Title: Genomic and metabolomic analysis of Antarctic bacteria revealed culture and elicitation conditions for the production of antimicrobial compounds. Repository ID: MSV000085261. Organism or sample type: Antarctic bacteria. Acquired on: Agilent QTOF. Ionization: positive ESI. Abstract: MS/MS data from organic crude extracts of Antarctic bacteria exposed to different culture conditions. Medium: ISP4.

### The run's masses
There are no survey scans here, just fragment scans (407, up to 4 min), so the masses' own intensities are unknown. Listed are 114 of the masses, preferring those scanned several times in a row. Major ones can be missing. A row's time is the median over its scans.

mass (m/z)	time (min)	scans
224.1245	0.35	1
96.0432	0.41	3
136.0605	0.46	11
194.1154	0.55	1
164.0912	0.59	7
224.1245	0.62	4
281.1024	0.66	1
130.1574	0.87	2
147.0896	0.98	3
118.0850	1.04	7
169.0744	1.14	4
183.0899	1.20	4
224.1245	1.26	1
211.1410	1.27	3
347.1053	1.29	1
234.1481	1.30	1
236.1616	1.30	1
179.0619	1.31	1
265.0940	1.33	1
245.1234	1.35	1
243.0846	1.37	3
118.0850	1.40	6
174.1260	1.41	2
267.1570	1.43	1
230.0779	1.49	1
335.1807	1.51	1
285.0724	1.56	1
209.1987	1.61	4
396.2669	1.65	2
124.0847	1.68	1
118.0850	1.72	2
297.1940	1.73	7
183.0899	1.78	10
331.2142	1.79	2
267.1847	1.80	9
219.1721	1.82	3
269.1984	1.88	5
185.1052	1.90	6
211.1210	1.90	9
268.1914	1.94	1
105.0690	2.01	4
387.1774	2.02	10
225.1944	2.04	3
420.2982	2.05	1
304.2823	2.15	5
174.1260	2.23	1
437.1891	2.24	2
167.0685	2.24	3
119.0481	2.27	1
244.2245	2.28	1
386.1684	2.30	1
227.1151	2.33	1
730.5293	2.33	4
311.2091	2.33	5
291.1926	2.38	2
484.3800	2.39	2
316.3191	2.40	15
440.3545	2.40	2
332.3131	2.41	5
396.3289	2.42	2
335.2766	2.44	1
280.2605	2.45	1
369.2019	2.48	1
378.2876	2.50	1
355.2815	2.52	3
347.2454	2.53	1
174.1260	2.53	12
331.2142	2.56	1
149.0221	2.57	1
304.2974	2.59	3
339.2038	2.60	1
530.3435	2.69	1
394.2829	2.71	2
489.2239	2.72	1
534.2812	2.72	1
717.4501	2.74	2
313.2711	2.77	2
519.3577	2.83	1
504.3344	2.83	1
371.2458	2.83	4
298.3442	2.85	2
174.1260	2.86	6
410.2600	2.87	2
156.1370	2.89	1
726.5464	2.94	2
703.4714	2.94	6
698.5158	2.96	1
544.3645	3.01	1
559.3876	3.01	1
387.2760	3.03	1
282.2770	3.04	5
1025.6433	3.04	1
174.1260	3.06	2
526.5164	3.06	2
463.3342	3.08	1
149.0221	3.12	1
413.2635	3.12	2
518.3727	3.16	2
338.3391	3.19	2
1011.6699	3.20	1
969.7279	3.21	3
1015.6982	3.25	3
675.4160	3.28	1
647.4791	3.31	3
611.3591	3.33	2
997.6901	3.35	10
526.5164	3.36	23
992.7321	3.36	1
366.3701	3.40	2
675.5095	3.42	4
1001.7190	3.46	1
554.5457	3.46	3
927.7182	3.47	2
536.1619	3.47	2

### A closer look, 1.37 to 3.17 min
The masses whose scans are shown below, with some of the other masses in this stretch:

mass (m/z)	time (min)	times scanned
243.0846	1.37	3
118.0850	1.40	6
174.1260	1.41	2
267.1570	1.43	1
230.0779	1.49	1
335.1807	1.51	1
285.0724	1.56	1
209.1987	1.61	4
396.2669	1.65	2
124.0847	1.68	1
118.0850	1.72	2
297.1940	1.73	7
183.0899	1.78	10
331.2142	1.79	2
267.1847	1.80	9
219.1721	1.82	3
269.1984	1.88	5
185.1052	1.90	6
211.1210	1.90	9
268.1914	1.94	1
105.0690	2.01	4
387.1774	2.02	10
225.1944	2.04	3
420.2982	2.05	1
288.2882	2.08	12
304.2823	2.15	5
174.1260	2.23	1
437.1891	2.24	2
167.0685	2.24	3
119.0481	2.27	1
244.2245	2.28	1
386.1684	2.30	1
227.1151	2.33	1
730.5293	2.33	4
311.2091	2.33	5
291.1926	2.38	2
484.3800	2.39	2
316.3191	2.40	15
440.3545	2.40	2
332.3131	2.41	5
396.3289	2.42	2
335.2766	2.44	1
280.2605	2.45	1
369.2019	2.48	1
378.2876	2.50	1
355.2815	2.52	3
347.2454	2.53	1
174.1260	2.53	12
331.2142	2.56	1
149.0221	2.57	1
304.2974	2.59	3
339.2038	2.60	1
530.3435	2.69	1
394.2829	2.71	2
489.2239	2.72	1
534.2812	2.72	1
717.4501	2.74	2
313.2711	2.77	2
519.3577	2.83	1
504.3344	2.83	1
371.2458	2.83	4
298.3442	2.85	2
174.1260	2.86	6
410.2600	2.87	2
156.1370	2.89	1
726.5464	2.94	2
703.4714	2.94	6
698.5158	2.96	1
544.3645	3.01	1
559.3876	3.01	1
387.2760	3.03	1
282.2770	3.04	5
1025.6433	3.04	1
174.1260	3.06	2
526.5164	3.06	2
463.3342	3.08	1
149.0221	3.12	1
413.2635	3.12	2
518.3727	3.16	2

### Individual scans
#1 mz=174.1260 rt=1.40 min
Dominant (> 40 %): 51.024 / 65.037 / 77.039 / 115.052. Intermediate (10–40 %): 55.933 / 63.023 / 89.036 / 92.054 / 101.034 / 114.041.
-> The ion is C12H16N+. This scan alone may not settle the call.
Peaks: 51.024: C4H3+; 63.023: C5H3+; 65.037: C5H5+; 77.039: C6H5+

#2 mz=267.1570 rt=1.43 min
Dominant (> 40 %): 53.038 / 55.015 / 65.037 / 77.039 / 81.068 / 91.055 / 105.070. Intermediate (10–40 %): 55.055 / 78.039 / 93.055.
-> Best ion formula, uncertain: C15H23O4+.
Peaks: 53.038: C4H5+; 55.055: C4H7+; 65.037: C5H5+; 77.039: C6H5+; 81.068: C6H9+; 91.055: C7H7+; 93.055: C3H9O3+; 105.070: C8H9+

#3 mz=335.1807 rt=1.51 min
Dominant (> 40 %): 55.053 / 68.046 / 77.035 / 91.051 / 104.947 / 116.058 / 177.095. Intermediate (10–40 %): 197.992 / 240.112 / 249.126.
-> Low-mass fragments fit 55.053 C4H7+. Formula: undetermined. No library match.

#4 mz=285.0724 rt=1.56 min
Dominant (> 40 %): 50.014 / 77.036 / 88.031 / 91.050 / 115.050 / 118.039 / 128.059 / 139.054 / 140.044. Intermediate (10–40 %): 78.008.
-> The ion is C16H13O5+. This scan alone may not settle the call. Much of the strong signal is not assigned to this ion.

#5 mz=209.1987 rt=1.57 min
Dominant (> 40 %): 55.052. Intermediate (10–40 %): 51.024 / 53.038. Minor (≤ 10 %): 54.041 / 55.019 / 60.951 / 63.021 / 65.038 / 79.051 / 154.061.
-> The ion is C13H25N2+. This scan alone may not settle the call. Much of the strong signal is not assigned to this ion.

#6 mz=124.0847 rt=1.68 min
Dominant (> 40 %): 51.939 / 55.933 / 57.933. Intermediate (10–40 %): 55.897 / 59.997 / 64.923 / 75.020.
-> Reads as inorganic or metal-containing ion. This scan alone may not settle the call.

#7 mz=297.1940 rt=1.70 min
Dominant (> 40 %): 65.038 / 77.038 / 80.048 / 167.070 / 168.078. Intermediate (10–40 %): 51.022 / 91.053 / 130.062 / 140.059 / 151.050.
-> Ion C19H25N2O+, likely [M+H]+ of C19H24N2O; structure open. Much of the strong signal is not assigned to this ion.

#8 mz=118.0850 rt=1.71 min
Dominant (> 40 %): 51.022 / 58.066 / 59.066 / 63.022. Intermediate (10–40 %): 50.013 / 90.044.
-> Best ion formula, uncertain: C5H12NO2+. This scan alone may not settle the call.
Peaks: 51.022: C4H3+; 58.066: C3H8N+

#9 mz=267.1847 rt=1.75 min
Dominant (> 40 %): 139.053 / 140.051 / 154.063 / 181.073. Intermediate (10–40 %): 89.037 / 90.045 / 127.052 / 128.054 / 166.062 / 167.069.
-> Reads as calcium adduct ion (CaC14H29NO+).

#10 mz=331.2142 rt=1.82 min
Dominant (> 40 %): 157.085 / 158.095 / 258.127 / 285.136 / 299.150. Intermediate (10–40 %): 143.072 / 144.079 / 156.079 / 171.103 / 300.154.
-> Best ion formula, uncertain: C23H27N2+. This scan alone may not settle the call. Much of the strong signal is not assigned to this ion.

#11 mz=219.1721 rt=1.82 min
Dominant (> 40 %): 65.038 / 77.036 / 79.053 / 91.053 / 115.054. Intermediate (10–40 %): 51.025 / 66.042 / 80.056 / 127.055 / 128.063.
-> The ion is C15H23O+. This scan alone may not settle the call.

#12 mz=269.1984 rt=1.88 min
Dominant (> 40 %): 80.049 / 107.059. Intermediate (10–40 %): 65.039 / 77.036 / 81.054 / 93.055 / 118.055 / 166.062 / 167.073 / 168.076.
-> Ion C18H25N2+, likely [M+H]+ of C18H24N2; structure open. This scan alone may not settle the call.
Peaks: 65.039: C5H5+; 80.049: C5H6N+; 107.059: C6H7N2+
Candidates for C18H24N2 [M+H]+, with the chance of each: 6PPD, CC(C)CC(C)Nc1ccc(Nc2ccccc2)cc1, p=0.22; 4-N-hexan-2-yl-1-N-phenylbenzene-1,4-diamine, CCCCC(C)Nc1ccc(Nc2ccccc2)cc1, p=0.11; something else, p=0.67

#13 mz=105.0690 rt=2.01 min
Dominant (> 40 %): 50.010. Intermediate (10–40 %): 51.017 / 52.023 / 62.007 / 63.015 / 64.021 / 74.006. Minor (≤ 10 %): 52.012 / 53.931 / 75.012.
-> The ion is C8H9+. Much of the strong signal is not assigned to this ion.

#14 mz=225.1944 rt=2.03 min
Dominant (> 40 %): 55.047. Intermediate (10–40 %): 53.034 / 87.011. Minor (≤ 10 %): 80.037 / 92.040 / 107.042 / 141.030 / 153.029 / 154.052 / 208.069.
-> The ion is C13H25N2O+. This scan alone may not settle the call. Much of the strong signal is not assigned to this ion.

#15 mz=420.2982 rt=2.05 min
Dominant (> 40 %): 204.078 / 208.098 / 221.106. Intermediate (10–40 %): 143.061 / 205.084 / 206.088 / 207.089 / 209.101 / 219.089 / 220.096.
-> Best ion formula, uncertain: C27H38N3O+.
Peaks: 143.061: C9H7N2+; 207.089: C14H11N2+; 219.089: C15H11N2+; 221.106: C15H13N2+

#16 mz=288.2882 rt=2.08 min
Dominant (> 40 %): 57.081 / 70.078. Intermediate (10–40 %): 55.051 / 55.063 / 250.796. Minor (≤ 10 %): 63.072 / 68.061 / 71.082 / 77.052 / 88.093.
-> The ion is C17H38NO2+. This scan alone may not settle the call. Much of the strong signal is not assigned to this ion.

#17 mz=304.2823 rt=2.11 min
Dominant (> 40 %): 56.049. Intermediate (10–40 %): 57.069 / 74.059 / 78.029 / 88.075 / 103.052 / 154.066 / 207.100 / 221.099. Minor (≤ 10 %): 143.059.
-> Best ion formula, uncertain: C17H38NO3+. This scan alone may not settle the call.
Peaks: 56.049: C3H6N+; 57.069: C4H9+; 74.059: C3H8NO+; 88.075: C4H10NO+

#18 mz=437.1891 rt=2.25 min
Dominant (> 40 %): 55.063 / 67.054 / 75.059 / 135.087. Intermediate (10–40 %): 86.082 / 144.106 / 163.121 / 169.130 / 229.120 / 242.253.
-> Best ion formula, uncertain: C24H30NaO6+. This scan alone may not settle the call. Much of the strong signal is not assigned to this ion.

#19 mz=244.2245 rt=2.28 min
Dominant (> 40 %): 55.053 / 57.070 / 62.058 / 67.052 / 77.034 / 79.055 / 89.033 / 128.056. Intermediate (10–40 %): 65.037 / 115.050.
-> [M+H]+ of C14H29NO2; a weak lead is N-lauroylethanolamine, CCCCCCCCCCCC(=O)NCCO or something close to it.
Peaks: 55.053: C4H7+; 57.070: C4H9+; 62.058: C2H8NO+; 65.037: C5H5+; 79.055: C6H7+

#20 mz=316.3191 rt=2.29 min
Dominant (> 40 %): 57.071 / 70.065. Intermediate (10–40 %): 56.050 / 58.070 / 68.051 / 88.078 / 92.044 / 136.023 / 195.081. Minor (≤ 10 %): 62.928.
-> The ion is C19H42NO2+. Class: Fatty Acyls. This scan alone may not settle the call.
Peaks: 57.071: C4H9+

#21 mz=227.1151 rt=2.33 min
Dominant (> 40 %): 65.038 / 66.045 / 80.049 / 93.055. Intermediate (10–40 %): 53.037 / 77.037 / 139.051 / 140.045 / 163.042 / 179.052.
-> The ion is C14H15N2O+. This scan alone may not settle the call.
Peaks: 53.037: C4H5+; 65.038: C5H5+; 77.037: C6H5+; 80.049: C5H6N+

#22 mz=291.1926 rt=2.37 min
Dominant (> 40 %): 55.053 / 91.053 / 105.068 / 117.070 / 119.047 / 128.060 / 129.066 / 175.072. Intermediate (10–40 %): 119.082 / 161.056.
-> Best ion formula, uncertain: C18H27O3+. This scan alone may not settle the call. Much of the strong signal is not assigned to this ion.

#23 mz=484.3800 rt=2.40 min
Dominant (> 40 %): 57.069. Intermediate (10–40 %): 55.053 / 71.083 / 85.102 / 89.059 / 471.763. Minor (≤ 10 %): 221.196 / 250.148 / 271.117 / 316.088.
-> [M+NH4]+ of C24H50O8; a weak lead is CCCCCCCCCCOCCOCCOCCOCCOCCOCCOCCO or something close to it. Class: Organooxygen compounds. This scan alone may not settle the call.
Peaks: 55.053: C4H7+; 57.069: C4H9+; 85.102: C6H13+; 89.059: C4H9O2+

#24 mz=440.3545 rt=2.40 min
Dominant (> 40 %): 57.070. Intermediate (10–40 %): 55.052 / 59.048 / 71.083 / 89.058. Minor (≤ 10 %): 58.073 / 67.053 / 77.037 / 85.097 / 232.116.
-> Ion C22H50NO7+, likely [M+NH4]+ of C22H46O7; structure open. Class: Organooxygen compounds.
Peaks: 57.070: C4H9+; 59.048: C3H7O+; 67.053: C5H7+; 77.037: C6H5+; 89.058: C4H9O2+
Candidates for C22H46O7 [M+NH4]+, with the chance of each: CCCCCCCCCCOCCOCCOCCOCCOCCOCCO, p=0.50; something else, p=0.50

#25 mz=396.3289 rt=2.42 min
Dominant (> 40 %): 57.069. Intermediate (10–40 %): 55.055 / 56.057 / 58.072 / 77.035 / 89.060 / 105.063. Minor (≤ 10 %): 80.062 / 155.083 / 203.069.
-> Ion C20H46NO6+, likely [M+NH4]+ of C20H42O6; structure open. This scan alone may not settle the call.
Peaks: 55.055: C4H7+; 57.069: C4H9+; 89.060: C4H9O2+
Candidates for C20H42O6 [M+NH4]+, with the chance of each: 2-[2-[2-[2-(2-decoxyethoxy)ethoxy]ethoxy]ethoxy]ethanol, CCCCCCCCCCOCCOCCOCCOCCOCCO, p=0.27; 2-[2-[12-[2-(2-hydroxyethoxy)ethoxy]dodecoxy]ethoxy]ethanol, OCCOCCOCCCCCCCCCCCCOCCOCCO, p=0.06; something else, p=0.67

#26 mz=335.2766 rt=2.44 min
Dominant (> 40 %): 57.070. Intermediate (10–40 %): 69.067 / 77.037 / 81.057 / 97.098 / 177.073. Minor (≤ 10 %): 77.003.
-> Ion C18H39O5+, likely [M+H]+ of C18H38O5; structure open. This scan alone may not settle the call.
Peaks: 57.070: C4H9+; 77.037: C6H5+
Candidates for C18H38O5 [M+H]+, with the chance of each: 2-[2-[2-(2-decoxyethoxy)ethoxy]ethoxy]ethanol, CCCCCCCCCCOCCOCCOCCOCCO, p=0.42; 2-[2-[2-[2-(3-methylnonoxy)ethoxy]ethoxy]ethoxy]ethanol, CCCCCCC(C)CCOCCOCCOCCOCCO, p=0.05; something else, p=0.53

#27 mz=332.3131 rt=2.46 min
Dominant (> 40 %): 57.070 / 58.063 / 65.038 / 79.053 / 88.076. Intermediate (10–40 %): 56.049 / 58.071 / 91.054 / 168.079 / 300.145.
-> The ion is C19H42NO3+. This scan alone may not settle the call.
Peaks: 56.049: C3H6N+; 57.070: C4H9+; 58.063: C3H8N+; 65.038: C5H5+; 79.053: C6H7+; 88.076: C4H10NO+; 91.054: C7H7+
Candidates for C19H41NO3 [M+H]+, with the chance of each: CCCCCCCCCCCCCCC[N+]([O-])(CCO)CCO (in silico), p=0.11; 2-[3-dodecoxypropyl(2-hydroxyethyl)amino]ethanol, CCCCCCCCCCCCOCCCN(CCO)CCO, p=0.04; CCCCCCCCCCCCCCOCN(CCO)CCO (in silico), p=0.03; something else, p=0.82

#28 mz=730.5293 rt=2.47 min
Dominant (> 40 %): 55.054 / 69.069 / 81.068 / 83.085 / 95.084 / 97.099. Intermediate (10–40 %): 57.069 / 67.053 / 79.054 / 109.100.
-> Ion C40H77NO8P+, likely [M+H]+ of C40H76NO8P; structure open. Class: Glycerophospholipids.
Peaks: 55.054: C4H7+; 57.069: C4H9+; 67.053: C5H7+; 69.069: C5H9+; 79.054: C6H7+; 81.068: C6H9+; 83.085: C6H11+; 95.084: C7H11+; 97.099: C7H13+; 109.100: C8H13+

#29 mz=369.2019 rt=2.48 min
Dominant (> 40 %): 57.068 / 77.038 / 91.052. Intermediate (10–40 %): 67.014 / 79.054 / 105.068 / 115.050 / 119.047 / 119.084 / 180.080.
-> Formula: undetermined. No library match.

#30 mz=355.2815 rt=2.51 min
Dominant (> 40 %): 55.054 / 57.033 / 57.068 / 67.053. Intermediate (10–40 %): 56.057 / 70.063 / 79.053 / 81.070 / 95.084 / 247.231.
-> Low-mass fragments fit 81.070 C6H9+, 70.063 C4H8N+, 57.068 C4H9+, 57.033 C3H5O+, 55.054 C4H7+. Formula: undetermined. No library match.

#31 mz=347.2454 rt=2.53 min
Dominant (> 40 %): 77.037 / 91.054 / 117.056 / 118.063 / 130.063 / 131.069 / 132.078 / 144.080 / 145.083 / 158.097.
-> Best ion formula, uncertain: C24H31N2+.
Peaks: 77.037: C6H5+; 91.054: C7H7+; 130.063: C9H8N+; 144.080: C10H10N+; 158.097: C11H12N+
Candidates for C24H30N2 [M+H]+, with the chance of each: CC1=CC(C)(C)Nc2ccc(C3(C)CC(C)(C)Nc4ccccc43)cc21, p=0.16; something else, p=0.84

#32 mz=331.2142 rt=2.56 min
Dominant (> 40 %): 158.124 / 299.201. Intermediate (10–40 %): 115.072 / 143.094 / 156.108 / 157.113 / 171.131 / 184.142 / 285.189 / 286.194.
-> Best ion formula, uncertain: C23H27N2+. This scan alone may not settle the call. Much of the strong signal is not assigned to this ion.

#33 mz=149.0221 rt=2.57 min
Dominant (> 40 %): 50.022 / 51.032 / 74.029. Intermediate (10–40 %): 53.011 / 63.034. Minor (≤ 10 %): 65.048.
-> Best ion formula, uncertain: C8H5O3+. Much of the strong signal is not assigned to this ion.

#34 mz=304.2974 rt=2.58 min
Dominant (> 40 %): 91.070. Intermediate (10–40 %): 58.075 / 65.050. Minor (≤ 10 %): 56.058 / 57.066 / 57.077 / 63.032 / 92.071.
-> The ion is C21H38N+. Much of the strong signal is not assigned to this ion.

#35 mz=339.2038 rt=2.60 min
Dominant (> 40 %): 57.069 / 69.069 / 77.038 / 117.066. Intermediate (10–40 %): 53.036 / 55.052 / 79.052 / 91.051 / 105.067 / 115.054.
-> Best ion formula, uncertain: C21H27N2O2+. This scan alone may not settle the call.
Peaks: 57.069: C4H9+; 69.069: C5H9+; 77.038: C6H5+; 91.051: C2H7N2O2+; 105.067: C3H9N2O2+; 115.054: C9H7+; 117.066: C4H9N2O2+

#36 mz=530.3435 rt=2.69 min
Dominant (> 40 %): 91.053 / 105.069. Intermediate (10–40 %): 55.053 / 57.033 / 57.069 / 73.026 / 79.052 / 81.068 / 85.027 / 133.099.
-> Low-mass fragments fit 57.069 C4H9+, 57.033 C3H5O+, 55.053 C4H7+. Formula: undetermined. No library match.

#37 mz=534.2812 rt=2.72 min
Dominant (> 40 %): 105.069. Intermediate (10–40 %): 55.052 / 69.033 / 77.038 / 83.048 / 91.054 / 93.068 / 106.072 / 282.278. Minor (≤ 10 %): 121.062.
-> Best ion formula, uncertain: C35H37N2O3+. The selected precursor is its M+1 isotope peak.

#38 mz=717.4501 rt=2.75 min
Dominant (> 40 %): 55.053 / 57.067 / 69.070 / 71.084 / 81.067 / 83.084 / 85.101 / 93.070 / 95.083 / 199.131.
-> Low-mass fragments fit 93.070 C7H9+, 85.101 C6H13+, 83.084 C6H11+, 69.070 C5H9+, 55.053 C4H7+. Formula: undetermined. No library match.

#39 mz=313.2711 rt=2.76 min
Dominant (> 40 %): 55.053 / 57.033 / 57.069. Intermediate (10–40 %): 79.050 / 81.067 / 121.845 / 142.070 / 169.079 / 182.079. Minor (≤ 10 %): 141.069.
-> The ion is C19H37O3+. This scan alone may not settle the call.
Peaks: 55.053: C4H7+; 57.033: C3H5O+; 57.069: C4H9+

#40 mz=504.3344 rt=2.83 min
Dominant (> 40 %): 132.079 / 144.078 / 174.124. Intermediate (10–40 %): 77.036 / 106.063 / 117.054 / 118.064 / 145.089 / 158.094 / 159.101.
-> Low-mass fragments fit 117.054 C5H9O3+. Formula: undetermined. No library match.

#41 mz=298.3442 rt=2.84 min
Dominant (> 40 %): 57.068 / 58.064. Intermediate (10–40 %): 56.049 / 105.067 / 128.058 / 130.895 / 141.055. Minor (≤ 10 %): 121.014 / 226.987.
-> The ion is C20H44N+. This scan alone may not settle the call.

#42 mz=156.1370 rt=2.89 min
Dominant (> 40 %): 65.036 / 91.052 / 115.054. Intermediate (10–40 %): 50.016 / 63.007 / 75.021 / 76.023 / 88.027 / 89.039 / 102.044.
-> Formula: undetermined. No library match.

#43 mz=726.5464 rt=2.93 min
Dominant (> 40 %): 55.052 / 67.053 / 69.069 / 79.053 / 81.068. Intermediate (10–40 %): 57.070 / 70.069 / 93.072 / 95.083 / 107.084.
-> Low-mass fragments fit 69.069 C5H9+, 57.070 C4H9+. Formula: undetermined. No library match.

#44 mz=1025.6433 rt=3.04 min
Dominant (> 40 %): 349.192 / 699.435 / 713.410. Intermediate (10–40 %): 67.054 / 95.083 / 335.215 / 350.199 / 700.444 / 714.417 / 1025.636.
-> Low-mass fragments fit 67.054 C5H7+. Formula: undetermined. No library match.

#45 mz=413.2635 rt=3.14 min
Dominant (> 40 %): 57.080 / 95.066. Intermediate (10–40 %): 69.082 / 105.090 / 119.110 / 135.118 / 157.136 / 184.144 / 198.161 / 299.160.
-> Best ion formula, uncertain: C24H38NaO4+. This scan alone may not settle the call. Much of the strong signal is not assigned to this ion.

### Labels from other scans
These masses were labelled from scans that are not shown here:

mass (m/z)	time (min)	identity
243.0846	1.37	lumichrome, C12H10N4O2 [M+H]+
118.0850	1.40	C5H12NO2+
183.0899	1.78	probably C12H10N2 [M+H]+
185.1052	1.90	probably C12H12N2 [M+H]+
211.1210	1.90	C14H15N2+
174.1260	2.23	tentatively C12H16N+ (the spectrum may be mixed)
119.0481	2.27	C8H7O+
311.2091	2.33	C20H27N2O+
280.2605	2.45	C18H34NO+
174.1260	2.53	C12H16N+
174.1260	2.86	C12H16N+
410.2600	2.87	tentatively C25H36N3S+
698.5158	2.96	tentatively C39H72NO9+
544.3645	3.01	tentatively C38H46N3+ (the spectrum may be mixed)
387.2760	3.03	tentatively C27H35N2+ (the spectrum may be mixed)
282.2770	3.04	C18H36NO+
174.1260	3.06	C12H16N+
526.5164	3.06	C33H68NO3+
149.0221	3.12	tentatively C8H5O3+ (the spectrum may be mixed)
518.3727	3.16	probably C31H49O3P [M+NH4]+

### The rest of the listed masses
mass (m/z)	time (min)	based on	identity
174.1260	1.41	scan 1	probably C12H16N+
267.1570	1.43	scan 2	tentatively C15H23O4+
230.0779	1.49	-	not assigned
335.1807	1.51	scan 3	not assigned
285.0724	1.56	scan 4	probably C16H13O5+ (the spectrum may be mixed)
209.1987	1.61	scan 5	probably C13H25N2+ (the spectrum may be mixed)
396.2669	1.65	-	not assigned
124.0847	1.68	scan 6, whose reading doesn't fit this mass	not assigned
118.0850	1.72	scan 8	tentatively C5H12NO2+
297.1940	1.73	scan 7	probably C19H24N2O [M+H]+ (the spectrum may be mixed)
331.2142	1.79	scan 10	tentatively C23H27N2+ (the spectrum may be mixed)
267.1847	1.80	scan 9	probably a calcium adduct ion
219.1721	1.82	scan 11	probably C15H23O+
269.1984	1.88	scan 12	probably C18H24N2 [M+H]+
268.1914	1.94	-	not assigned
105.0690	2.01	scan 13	probably C8H9+ (the spectrum may be mixed)
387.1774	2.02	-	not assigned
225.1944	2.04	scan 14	probably C13H25N2O+ (the spectrum may be mixed)
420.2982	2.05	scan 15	tentatively C27H38N3O+
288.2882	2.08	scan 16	probably C17H38NO2+ (the spectrum may be mixed)
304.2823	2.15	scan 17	tentatively C17H38NO3+
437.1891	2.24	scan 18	tentatively C24H30NaO6+ (the spectrum may be mixed)
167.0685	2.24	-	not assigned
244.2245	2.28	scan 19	tentatively N-lauroylethanolamine or an isomer, C14H29NO2 [M+H]+
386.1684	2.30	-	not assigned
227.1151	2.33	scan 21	probably C14H15N2O+
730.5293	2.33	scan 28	probably C40H76NO8P [M+H]+
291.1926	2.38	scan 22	tentatively C18H27O3+ (the spectrum may be mixed)
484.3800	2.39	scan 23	tentatively CCCCCCCCCCOCCOCCOCCOCCOCCOCCOCCO or an isomer, C24H50O8 [M+NH4]+, usually a lab contaminant
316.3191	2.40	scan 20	probably C19H42NO2+
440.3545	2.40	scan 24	probably C22H46O7 [M+NH4]+
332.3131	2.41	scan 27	probably C19H42NO3+
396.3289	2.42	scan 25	probably C20H42O6 [M+NH4]+
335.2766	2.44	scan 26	probably C18H38O5 [M+H]+
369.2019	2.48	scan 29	not assigned
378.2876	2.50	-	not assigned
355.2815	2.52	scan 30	not assigned
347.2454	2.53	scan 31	tentatively C24H31N2+
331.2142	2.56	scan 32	tentatively C23H27N2+ (the spectrum may be mixed)
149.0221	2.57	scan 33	tentatively C8H5O3+ (the spectrum may be mixed)
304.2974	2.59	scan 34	probably C21H38N+ (the spectrum may be mixed)
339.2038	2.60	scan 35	tentatively C21H27N2O2+
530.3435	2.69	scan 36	not assigned
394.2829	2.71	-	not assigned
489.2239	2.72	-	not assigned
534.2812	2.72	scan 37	perhaps an isotope peak of C35H37N2O3+
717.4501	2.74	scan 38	not assigned
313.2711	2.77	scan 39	probably C19H37O3+
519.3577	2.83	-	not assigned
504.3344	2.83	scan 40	not assigned
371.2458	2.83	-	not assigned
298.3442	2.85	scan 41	probably C20H44N+
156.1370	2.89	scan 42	not assigned
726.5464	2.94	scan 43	not assigned
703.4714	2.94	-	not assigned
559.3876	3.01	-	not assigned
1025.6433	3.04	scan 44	not assigned
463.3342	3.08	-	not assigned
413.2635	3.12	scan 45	tentatively C24H38NaO4+ (the spectrum may be mixed)